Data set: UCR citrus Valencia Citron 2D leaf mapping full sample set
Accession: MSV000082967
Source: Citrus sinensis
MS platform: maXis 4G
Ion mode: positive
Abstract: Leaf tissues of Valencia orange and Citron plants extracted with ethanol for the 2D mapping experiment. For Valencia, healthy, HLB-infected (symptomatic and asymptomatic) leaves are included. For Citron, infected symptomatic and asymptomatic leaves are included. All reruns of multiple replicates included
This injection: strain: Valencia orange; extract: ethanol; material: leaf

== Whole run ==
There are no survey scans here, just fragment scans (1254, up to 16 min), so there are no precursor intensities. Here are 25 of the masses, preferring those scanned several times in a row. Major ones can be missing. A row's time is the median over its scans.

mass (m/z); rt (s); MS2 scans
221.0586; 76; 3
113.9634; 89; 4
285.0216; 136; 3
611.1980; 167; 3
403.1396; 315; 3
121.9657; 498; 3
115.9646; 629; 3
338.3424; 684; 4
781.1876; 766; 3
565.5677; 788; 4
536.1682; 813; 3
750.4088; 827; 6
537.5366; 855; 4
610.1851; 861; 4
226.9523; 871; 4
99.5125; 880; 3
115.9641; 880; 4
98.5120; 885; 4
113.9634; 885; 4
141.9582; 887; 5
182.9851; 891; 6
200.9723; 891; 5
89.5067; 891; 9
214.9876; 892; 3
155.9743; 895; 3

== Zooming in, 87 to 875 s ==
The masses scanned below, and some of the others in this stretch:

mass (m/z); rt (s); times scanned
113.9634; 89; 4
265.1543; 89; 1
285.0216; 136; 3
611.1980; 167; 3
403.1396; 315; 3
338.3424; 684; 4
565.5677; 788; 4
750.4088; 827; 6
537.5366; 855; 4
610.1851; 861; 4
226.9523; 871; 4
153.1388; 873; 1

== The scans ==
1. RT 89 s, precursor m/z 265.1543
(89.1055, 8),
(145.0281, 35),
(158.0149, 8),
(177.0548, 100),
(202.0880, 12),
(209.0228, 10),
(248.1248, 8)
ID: Feruloylputrescine, COc1cc(C=CC(=O)NCCCCN)ccc1O; C14H20N2O3, [M+H]+. No standard was run. Class: Cinnamic acids and derivatives.
Candidates for C14H20N2O3 [M+H]+, with the chance of each: Feruloylputrescine, COc1cc(C=CC(=O)NCCCCN)ccc1O 0.97; not listed 0.03
Fragment ions: 177.0548 = C10H9O3+ feruloyl acylium; 145.0281 = C9H5O2+

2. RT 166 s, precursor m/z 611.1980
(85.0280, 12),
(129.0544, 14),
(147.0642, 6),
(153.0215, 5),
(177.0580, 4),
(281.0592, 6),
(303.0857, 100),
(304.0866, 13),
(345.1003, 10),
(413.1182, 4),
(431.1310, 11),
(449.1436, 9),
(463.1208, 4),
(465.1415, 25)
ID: Formula C28H34O15, ion [M+H]+. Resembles Hesperidin (COc1ccc(C2CC(=O)c3c(O)cc(OC4OC(COC5OC(C)C(O)C(O)C5O)C(O)C(O)C4O)cc3O2)cc1O) but not peak for peak; possibly an isomer. Alternative with the same formula: Neohesperidin (COc1ccc(C2CC(=O)c3c(O)cc(OC4OC(CO)C(O)C(O)C4OC4OC(C)C(O)C(O)C4O)cc3O2)cc1O). Compound class: Phenylpropanoids and polyketides / Flavonoids.
Fragment ions: 465.1415 = C22H25O11+; 449.1436 = C22H25O10+; 431.1310 = C22H23O9+; 345.1003 = C11H21O12+; 303.0857 = C16H15O6+; 147.0642 = C6H11O4+; 129.0544 = C6H9O3+; 85.0280 = C4H5O2+

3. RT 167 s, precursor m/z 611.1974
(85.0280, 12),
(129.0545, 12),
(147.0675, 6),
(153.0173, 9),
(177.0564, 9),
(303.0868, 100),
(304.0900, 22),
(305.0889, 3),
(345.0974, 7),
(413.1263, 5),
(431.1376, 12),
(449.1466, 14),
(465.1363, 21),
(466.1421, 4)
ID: Level 3: C28H34O15 | [M+H]+ | Hesperidin or isomer | c1(OC)ccc(C2CC(=O)c3c(O)cc(OC4OC(COC5OC(C)C(O)C(O)C5O)C(O)C(O)C4O)cc3O2)cc1O Could also be Neohesperidin (COc1ccc(C2CC(=O)c3c(O)cc(OC4OC(CO)C(O)C(O)C4OC4OC(C)C(O)C(O)C4O)cc3O2)cc1O).
Fragment ions: 465.1363 = C22H25O11+; 431.1376 = C15H27O14+; 413.1263 = C15H25O13+; 345.0974 = C18H17O7+; 303.0868 = C16H15O6+; 153.0173 = C7H5O4+; 129.0545 = C6H9O3+; 85.0280 = C4H5O2+

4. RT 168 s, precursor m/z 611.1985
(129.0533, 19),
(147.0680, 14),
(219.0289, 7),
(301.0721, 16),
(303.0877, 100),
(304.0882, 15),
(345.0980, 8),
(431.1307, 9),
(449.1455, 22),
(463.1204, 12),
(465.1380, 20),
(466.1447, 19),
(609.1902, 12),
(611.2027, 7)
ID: C28H34O15, [M+H]+: Hesperidin or an isomer (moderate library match). COc1ccc(C2CC(=O)c3c(O)cc(OC4OC(COC5OC(C)C(O)C(O)C5O)C(O)C(O)C4O)cc3O2)cc1O Ambiguous: Neohesperidin (COc1ccc(C2CC(=O)c3c(O)cc(OC4OC(CO)C(O)C(O)C4OC4OC(C)C(O)C(O)C4O)cc3O2)cc1O) fits too.
Fragment ions: 465.1380 = C22H25O11+; 449.1455 = C22H25O10+; 431.1307 = C22H23O9+; 345.0980 = C18H17O7+; 303.0877 = C16H15O6+; 219.0289 = C11H7O5+; 129.0533 = C6H9O3+

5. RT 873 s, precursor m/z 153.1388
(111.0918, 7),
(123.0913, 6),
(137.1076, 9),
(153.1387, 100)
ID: Composition C9H17N2+; not identified further. Class: Azoles.
Fragment ions: 153.1387 = C9H17N2+ (precursor); 137.1076 = C8H13N2+ loss of CH4; 123.0913 = C7H11N2+ loss of C2H6; 111.0918 = C6H11N2+ loss of C3H6

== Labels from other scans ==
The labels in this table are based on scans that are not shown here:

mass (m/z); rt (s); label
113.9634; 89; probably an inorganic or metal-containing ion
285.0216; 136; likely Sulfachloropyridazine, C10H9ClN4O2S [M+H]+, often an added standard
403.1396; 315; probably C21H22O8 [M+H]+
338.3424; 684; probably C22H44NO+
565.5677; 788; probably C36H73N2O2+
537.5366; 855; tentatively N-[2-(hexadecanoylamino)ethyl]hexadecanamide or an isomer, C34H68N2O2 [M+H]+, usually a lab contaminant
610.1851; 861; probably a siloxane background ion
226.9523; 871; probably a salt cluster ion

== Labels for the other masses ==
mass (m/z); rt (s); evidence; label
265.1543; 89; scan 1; Feruloylputrescine, C14H20N2O3 [M+H]+
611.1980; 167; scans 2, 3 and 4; tentatively Hesperidin or an isomer, C28H34O15 [M+H]+
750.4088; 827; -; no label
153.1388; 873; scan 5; C9H17N2+